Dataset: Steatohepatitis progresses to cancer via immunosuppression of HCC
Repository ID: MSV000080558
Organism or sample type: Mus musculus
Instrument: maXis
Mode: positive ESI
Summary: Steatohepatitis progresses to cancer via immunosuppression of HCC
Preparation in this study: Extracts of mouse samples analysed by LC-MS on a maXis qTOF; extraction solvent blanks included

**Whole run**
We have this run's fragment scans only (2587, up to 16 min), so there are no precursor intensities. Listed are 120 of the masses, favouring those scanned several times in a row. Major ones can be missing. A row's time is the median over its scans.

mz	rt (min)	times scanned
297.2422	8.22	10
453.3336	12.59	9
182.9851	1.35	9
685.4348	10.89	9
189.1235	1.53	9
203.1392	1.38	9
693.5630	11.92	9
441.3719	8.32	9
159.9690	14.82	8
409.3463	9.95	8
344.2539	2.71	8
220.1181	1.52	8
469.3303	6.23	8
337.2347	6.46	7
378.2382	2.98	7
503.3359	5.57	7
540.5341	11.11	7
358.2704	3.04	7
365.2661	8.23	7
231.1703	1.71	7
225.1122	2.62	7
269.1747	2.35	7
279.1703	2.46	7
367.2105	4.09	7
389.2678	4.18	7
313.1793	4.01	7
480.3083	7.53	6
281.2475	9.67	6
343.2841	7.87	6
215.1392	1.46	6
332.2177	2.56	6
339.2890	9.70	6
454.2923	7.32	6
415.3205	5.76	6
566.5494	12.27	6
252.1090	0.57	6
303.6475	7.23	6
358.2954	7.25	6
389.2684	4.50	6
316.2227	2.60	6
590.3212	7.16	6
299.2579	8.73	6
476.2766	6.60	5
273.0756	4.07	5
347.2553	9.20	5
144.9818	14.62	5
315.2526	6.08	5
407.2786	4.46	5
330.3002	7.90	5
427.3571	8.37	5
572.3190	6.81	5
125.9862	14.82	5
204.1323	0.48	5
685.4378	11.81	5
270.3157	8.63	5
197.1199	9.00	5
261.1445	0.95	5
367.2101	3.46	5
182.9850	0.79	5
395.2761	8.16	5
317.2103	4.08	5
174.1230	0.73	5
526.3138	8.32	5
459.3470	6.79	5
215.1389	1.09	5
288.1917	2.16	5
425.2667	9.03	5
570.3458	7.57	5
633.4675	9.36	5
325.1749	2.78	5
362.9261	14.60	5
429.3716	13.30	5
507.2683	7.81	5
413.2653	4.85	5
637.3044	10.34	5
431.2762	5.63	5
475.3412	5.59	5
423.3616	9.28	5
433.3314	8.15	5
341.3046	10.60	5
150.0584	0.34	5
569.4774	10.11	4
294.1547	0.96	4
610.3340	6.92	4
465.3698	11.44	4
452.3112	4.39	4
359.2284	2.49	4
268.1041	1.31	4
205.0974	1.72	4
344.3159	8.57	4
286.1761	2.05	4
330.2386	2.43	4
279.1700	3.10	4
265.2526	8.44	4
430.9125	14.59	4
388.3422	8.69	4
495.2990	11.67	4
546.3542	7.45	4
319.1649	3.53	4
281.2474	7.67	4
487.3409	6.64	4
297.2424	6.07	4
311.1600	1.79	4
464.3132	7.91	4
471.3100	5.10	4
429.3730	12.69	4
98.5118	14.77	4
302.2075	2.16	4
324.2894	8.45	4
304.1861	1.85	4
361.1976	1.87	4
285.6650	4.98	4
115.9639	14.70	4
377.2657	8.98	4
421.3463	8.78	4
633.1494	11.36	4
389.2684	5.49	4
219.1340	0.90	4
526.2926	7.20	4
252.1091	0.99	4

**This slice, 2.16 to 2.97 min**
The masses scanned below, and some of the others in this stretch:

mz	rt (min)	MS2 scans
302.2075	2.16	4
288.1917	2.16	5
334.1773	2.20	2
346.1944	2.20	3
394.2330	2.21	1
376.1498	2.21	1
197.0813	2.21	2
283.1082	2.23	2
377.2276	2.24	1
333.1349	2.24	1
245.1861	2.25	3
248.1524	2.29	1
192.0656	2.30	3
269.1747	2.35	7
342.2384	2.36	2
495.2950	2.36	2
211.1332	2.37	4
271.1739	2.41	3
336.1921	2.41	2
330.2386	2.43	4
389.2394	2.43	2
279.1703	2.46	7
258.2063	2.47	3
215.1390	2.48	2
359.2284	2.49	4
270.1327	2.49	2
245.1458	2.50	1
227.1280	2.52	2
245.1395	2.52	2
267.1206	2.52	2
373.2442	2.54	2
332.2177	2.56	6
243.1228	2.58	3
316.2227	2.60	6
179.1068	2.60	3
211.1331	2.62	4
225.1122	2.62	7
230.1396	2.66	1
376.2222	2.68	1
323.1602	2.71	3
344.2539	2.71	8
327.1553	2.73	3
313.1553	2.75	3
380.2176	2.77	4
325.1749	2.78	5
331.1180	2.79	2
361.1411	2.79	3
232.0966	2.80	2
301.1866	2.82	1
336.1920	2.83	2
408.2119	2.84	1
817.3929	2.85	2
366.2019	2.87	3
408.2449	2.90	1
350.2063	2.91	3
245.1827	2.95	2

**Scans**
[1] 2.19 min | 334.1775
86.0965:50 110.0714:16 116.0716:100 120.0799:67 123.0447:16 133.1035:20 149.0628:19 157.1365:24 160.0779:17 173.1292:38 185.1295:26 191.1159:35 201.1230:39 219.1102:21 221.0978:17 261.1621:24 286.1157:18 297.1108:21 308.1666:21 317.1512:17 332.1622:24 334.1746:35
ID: Ion formula probably C14H28N3O4S+. This scan alone may not settle the call. Estimated probability 0.65.
Peaks: 86.0965 C5H12N+ | 110.0714 C5H8N3+ | 116.0716 C5H10NO2+ | 120.0799 C8H10N+ | 123.0447 C7H7O2+ | 149.0628 C6H13O2S+ | 173.1292 C8H17N2O2+ | 201.1230 C9H17N2O3+ | 221.0978 C11H15N3S+• | 261.1621 C12H25N2O2S+ (loss of C2H3NO2) | 317.1512 C14H25N2O4S+ (loss of NH3)

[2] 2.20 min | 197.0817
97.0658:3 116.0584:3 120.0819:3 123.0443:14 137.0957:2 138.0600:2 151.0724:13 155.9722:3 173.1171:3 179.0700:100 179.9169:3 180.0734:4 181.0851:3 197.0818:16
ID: Likely formula C10H12O4 ([M+H]+, ion C10H13O4+). This scan alone may not settle the call. Estimated probability 0.85.
Peaks: 123.0443 C7H7O2+ (loss of C3H6O2) | 179.0700 C10H11O3+ (loss of H2O) | 197.0818 C10H13O4+ (precursor)

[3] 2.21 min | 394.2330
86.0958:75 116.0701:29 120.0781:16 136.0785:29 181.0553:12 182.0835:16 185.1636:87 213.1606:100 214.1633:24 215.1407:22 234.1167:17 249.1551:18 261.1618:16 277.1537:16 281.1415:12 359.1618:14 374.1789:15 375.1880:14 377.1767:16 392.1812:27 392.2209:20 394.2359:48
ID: Ion formula probably C20H32N3O5+.

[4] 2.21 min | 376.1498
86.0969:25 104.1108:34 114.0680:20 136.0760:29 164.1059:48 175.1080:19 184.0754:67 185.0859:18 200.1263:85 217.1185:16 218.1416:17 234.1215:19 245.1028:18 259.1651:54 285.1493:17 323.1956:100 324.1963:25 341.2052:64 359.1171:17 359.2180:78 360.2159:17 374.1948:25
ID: Low-mass fragments fit 136.0760 C8H10NO+, 86.0969 C5H12N+. No formula scored well. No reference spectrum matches.

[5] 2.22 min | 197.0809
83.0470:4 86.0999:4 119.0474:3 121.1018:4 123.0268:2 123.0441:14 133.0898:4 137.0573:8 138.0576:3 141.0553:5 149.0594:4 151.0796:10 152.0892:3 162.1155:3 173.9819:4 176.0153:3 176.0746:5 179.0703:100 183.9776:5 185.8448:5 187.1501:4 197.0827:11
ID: Likely formula C10H12O4 ([M+H]+, ion C10H13O4+). Estimated probability 0.92.
Chance of each structure for C10H12O4 [M+H]+: Xanthoxylin, COc1cc(O)c(C(C)=O)c(OC)c1 (7%) | Divaric acid, CCCc1cc(O)cc(O)c1C(=O)O (4%) | not listed (89%)
Peaks: 123.0441 C7H7O2+ (loss of C3H6O2) | 141.0553 C7H9O3+ (loss of C3H4O) | 179.0703 C10H11O3+ (loss of H2O) | 197.0827 C10H13O4+ (precursor)

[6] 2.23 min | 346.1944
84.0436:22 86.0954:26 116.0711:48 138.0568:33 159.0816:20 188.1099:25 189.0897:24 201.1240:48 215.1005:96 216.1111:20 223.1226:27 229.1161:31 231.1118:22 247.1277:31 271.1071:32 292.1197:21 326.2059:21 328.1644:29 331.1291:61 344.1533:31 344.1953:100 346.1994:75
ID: Low-mass fragments fit 116.0711 C5H10NO2+, 84.0436 C4H6NO+. No formula scored well. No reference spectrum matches.

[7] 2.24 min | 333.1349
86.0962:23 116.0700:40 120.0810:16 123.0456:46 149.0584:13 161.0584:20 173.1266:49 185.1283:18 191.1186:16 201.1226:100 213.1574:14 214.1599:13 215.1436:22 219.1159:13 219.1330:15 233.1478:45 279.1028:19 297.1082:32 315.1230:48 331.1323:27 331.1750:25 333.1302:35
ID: Precursor loses 3 H2O to 279.1028. Low-mass fragments fit 120.0810 C8H10N+, 116.0700 C5H10NO2+, 86.0962 C5H12N+. No formula scored well. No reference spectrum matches.

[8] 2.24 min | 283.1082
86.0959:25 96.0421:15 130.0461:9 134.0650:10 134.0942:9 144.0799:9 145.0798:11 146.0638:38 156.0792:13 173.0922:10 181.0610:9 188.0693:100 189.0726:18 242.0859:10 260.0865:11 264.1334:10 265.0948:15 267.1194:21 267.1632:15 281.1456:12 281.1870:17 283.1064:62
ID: The ion is C16H15N2O3+. This scan alone may not settle the call.

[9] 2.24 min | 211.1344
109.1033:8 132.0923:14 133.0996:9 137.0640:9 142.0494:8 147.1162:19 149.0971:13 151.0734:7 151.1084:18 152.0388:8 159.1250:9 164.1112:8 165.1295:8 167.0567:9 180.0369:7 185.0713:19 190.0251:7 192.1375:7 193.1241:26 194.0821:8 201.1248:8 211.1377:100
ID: Precursor loses H2O to 193.1241, CH2O2 to 165.1295. Low-mass fragments fit 147.1162 C11H15+. No formula scored well. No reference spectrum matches.

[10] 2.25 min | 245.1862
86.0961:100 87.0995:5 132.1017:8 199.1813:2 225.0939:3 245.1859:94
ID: Likely formula C12H24N2O3 ([M+H]+, ion C12H25N2O3+). Estimated probability 0.98. Likely class: Carboxylic acids and derivatives.
Chance of each structure for C12H24N2O3 [M+H]+: Isoleucylisoleucine, CCC(C)C(N)C(=O)NC(C(=O)O)C(C)CC (6%) | Leucylleucine, CC(C)CC(N)C(=O)NC(CC(C)C)C(=O)O (5%) | H-Leu-Ile-OH, CCC(C)C(NC(=O)C(N)CC(C)C)C(=O)O (5%) | H-Ile-Leu-OH, CCC(C)C(N)C(=O)NC(CC(C)C)C(=O)O (4%) | not listed (80%)
Peaks: 86.0961 C5H12N+ | 132.1017 C6H14NO2+ | 245.1859 C12H25N2O3+ (precursor)

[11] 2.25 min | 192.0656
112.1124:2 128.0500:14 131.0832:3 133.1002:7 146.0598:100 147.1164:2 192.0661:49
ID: Likely (2-oxo-2,3-dihydro-1H-indol-3-yl)acetic acid, O=C(O)CC1C(O)=Nc2ccccc21 (C10H9NO3, [M+H]+). Estimated probability 0.73. Likely class: Indoles and derivatives. This scan alone may not settle the call.
Chance of each structure for C10H9NO3 [M+H]+: (2-oxo-2,3-dihydro-1H-indol-3-yl)acetic acid, O=C(O)CC1C(O)=Nc2ccccc21 (73%) | 4-hydroxy-1,2-dihydroquinoline-2-carboxylic acid, O=C(O)C1C=C(O)c2ccccc2N1 (3%) | not listed (24%)
Peaks: 128.0500 C9H6N+ (loss of CH2O2 + H2O) | 146.0598 C9H8NO+ (loss of CH2O2) | 192.0661 C10H10NO3+ (precursor)

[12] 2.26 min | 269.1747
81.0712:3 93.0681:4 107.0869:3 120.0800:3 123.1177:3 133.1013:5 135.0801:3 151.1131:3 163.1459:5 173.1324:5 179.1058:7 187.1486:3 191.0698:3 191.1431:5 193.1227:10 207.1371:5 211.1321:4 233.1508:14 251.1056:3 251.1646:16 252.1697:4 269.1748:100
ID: Precursor loses H2O to 251.1646, C6H10O4 to 123.1177. Low-mass fragments fit 133.1013 C10H13+, 123.1177 C9H15+, 120.0800 C8H10N+. No formula scored well. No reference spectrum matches.

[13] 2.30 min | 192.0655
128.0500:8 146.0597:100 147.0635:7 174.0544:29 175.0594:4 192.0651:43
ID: The ion is C10H10NO3+. Estimated probability 1.00.
Peaks: 128.0500 C9H6N+ (loss of CH2O2 + H2O) | 146.0597 C9H8NO+ (loss of CH2O2) | 174.0544 C10H8NO2+ (loss of H2O) | 192.0651 C10H10NO3+ (precursor)

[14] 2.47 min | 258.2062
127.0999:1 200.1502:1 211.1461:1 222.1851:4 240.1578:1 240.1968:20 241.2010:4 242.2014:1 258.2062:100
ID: Likely formula C14H27NO3 ([M+H]+, ion C14H28NO3+). Estimated probability 0.93.
Chance of each structure for C14H27NO3 [M+H]+: CC1NC(CCCCCCCC(=O)O)CCC1O (21%) | not listed (79%)
Peaks: 222.1851 C14H24NO+ (loss of 2 H2O) | 240.1968 C14H26NO2+ (loss of H2O) | 258.2062 C14H28NO3+ (precursor)

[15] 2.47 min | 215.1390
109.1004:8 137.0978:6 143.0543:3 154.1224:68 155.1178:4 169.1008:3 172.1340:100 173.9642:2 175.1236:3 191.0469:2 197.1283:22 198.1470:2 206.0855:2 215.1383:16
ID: The ion is C10H19N2O3+. Estimated probability 1.00.
Peaks: 109.1004 C8H13+ | 154.1224 C9H16NO+ (loss of CH3NO2) | 172.1340 C9H18NO2+ (loss of HNCO) | 197.1283 C10H17N2O2+ (loss of H2O) | 215.1383 C10H19N2O3+ (precursor)

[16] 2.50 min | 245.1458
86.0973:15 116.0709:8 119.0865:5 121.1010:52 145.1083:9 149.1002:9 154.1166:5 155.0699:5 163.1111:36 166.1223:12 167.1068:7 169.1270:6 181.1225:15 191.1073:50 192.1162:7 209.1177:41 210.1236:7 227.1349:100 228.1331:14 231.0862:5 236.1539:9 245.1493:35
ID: Precursor loses H2O to 227.1349. Low-mass fragments fit 86.0973 C5H12N+. No formula scored well. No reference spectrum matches.

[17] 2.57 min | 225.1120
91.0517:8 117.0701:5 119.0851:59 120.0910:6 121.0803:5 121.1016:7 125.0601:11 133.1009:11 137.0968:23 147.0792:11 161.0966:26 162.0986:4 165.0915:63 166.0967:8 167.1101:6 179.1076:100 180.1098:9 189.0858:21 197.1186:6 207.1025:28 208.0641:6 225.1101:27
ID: The ion is C12H17O4+. Estimated probability 1.00.
Peaks: 117.0701 C9H9+ | 119.0851 C9H11+ | 121.1016 C9H13+ | 125.0601 C7H9O2+ | 133.1009 C10H13+ (loss of C2H4O4) | 137.0968 C9H13O+ (loss of C3H4O3) | 161.0966 C11H13O+ (loss of CH2O2 + H2O) | 165.0915 C10H13O2+ (loss of C2H4O2) | 179.1076 C11H15O2+ (loss of CH2O2) | 207.1025 C12H15O3+ (loss of H2O) | 225.1101 C12H17O4+ (precursor)

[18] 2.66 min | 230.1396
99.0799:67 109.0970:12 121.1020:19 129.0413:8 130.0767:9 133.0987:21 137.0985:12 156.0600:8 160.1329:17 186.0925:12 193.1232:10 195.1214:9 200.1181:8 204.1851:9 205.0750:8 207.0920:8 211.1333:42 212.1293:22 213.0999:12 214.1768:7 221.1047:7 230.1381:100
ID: Ion formula probably C11H20NO4+. This scan alone may not settle the call.

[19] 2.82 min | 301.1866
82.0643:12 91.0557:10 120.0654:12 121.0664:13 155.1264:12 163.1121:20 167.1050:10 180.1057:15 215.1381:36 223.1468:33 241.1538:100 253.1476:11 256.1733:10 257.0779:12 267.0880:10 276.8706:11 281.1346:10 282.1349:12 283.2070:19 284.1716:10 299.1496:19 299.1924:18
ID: Low-mass fragments fit 120.0654 C4H10NO3+, 82.0643 C5H8N+. No formula scored well. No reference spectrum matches.

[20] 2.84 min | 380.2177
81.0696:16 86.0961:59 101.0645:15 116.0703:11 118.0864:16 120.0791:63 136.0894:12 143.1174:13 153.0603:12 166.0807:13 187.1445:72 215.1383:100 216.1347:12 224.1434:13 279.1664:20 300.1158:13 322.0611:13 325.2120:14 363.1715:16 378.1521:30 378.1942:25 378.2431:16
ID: Low-mass fragments fit 118.0864 C5H12NO2+, 116.0703 C5H10NO2+, 86.0961 C5H12N+, 81.0696 C6H9+. No formula scored well. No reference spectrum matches.

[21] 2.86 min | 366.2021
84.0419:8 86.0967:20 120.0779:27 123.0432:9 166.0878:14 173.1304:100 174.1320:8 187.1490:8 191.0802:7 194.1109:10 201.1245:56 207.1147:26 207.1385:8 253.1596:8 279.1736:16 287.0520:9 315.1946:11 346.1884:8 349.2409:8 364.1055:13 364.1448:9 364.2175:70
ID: Likely formula C18H27N3O5 ([M+H]+, ion C18H28N3O5+).

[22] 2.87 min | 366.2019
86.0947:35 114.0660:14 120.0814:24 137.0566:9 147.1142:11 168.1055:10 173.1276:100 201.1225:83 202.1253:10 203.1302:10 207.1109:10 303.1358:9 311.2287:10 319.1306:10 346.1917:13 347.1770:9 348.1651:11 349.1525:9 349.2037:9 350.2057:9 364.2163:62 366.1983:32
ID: Likely formula C18H27N3O5 ([M+H]+, ion C18H28N3O5+). Estimated probability 0.78.
Chance of each structure for C18H27N3O5 [M+H]+: Ser-Leu-Phe, CC(C)CC(NC(=O)C(N)CO)C(=O)NC(Cc1ccccc1)C(=O)O (15%) | Ser-Ile-Phe, CCC(C)C(NC(=O)C(N)CO)C(=O)NC(Cc1ccccc1)C(=O)O (13%) | Leu-Ser-Phe, CC(C)CC(N)C(=O)NC(CO)C(=O)NC(Cc1ccccc1)C(=O)O (12%) | Thr-Val-Phe, CC(C)C(NC(=O)C(N)C(C)O)C(=O)NC(Cc1ccccc1)C(=O)O (5%) | CC(C)CC(NC(=O)C(O)CN)C(=O)NC(Cc1ccccc1)C(=O)O (4%) | not listed (51%)
Peaks: 114.0660 C4H8N3O+ | 120.0814 C8H10N+ | 137.0566 C3H9N2O4+ | 173.1276 C8H17N2O2+ | 201.1225 C9H17N2O3+ | 366.1983 C18H28N3O5+ (precursor)

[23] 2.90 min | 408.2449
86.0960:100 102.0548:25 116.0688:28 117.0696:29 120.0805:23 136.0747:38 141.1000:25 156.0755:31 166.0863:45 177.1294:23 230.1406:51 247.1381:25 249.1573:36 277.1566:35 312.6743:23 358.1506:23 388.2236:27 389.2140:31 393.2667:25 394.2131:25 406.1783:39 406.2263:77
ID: Low-mass fragments fit 120.0805 C8H10N+, 117.0696 C9H9+, 102.0548 C4H8NO2+, 86.0960 C5H12N+. No formula scored well. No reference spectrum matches.

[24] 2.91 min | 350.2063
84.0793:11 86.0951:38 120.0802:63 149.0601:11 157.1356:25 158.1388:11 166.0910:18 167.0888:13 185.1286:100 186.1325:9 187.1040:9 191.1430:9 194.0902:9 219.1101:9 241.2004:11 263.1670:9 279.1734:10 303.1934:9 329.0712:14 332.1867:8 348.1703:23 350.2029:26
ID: Ion formula probably C18H28N3O4+. Estimated probability 0.60.
Chance of each structure for C18H27N3O4 [M+H]+: Ala-Leu-Phe, CC(C)CC(NC(=O)C(C)N)C(=O)NC(Cc1ccccc1)C(=O)O (15%) | Leu-Ala-Phe, CC(C)CC(N)C(=O)NC(C)C(=O)NC(Cc1ccccc1)C(=O)O (9%) | Ile-Ala-Phe, CCC(C)C(N)C(=O)NC(C)C(=O)NC(Cc1ccccc1)C(=O)O (7%) | Ala-Ile-Phe, CCC(C)C(NC(=O)C(C)N)C(=O)NC(Cc1ccccc1)C(=O)O (5%) | not listed (64%)
Peaks: 120.0802 C8H10N+ | 149.0601 C9H9O2+ | 185.1286 C9H17N2O2+ | 191.1430 C13H19O+

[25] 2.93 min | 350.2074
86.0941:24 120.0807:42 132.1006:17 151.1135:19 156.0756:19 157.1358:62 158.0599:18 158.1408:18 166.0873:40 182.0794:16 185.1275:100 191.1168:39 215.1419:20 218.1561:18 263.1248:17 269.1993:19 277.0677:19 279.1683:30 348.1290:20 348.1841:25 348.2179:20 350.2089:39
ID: Likely formula C18H27N3O4 ([M+H]+, ion C18H28N3O4+).

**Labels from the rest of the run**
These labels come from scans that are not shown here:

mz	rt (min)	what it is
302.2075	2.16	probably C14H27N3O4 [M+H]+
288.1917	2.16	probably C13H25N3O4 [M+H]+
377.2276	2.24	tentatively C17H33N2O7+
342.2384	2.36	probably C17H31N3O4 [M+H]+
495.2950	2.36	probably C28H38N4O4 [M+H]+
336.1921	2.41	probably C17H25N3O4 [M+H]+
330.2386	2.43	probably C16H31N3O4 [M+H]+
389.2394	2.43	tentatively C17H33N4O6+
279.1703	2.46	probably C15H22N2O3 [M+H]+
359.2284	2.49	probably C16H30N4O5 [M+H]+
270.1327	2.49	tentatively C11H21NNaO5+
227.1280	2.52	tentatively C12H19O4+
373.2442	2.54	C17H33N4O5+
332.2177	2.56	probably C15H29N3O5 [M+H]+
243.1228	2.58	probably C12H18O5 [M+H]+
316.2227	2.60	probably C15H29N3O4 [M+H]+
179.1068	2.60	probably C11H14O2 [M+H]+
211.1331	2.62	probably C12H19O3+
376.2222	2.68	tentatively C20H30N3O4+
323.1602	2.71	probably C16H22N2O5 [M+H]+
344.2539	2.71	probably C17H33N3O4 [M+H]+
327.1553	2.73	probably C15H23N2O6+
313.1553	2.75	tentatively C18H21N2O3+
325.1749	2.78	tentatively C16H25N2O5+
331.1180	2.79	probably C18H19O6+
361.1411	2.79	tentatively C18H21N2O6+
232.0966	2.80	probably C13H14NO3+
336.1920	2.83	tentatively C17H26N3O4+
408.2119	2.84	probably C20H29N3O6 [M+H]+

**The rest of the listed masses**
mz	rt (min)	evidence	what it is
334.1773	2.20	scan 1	tentatively C14H28N3O4S+
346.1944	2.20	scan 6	unlabelled
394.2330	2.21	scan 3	tentatively C20H32N3O5+
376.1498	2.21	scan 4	unlabelled
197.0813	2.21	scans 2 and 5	probably C10H12O4 [M+H]+
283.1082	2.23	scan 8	probably C16H15N2O3+
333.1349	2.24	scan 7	unlabelled
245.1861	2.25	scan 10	probably C12H24N2O3 [M+H]+
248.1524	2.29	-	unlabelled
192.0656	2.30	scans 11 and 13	likely (2-oxo-2,3-dihydro-1H-indol-3-yl)acetic acid, C10H9NO3 [M+H]+
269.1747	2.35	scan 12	unlabelled
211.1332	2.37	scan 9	unlabelled
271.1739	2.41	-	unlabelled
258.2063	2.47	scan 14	probably C14H27NO3 [M+H]+
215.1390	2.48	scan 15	C10H19N2O3+
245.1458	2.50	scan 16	unlabelled
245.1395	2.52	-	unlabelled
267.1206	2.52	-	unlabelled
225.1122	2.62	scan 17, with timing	probably [M+H-H2O]+ of the molecule that gives 243.1228 (C12H18O5)
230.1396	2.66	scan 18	tentatively C11H20NO4+
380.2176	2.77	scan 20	unlabelled
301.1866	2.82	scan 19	unlabelled
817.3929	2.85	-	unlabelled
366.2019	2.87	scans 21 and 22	probably C18H27N3O5 [M+H]+
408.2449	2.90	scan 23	unlabelled
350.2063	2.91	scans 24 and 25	probably C18H27N3O4 [M+H]+
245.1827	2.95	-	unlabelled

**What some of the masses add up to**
- At 2.58 min, 2 masses probably come from one molecule, C12H18O5: 243.1228 [M+H]+ and 225.1122 [M+H-H2O]+.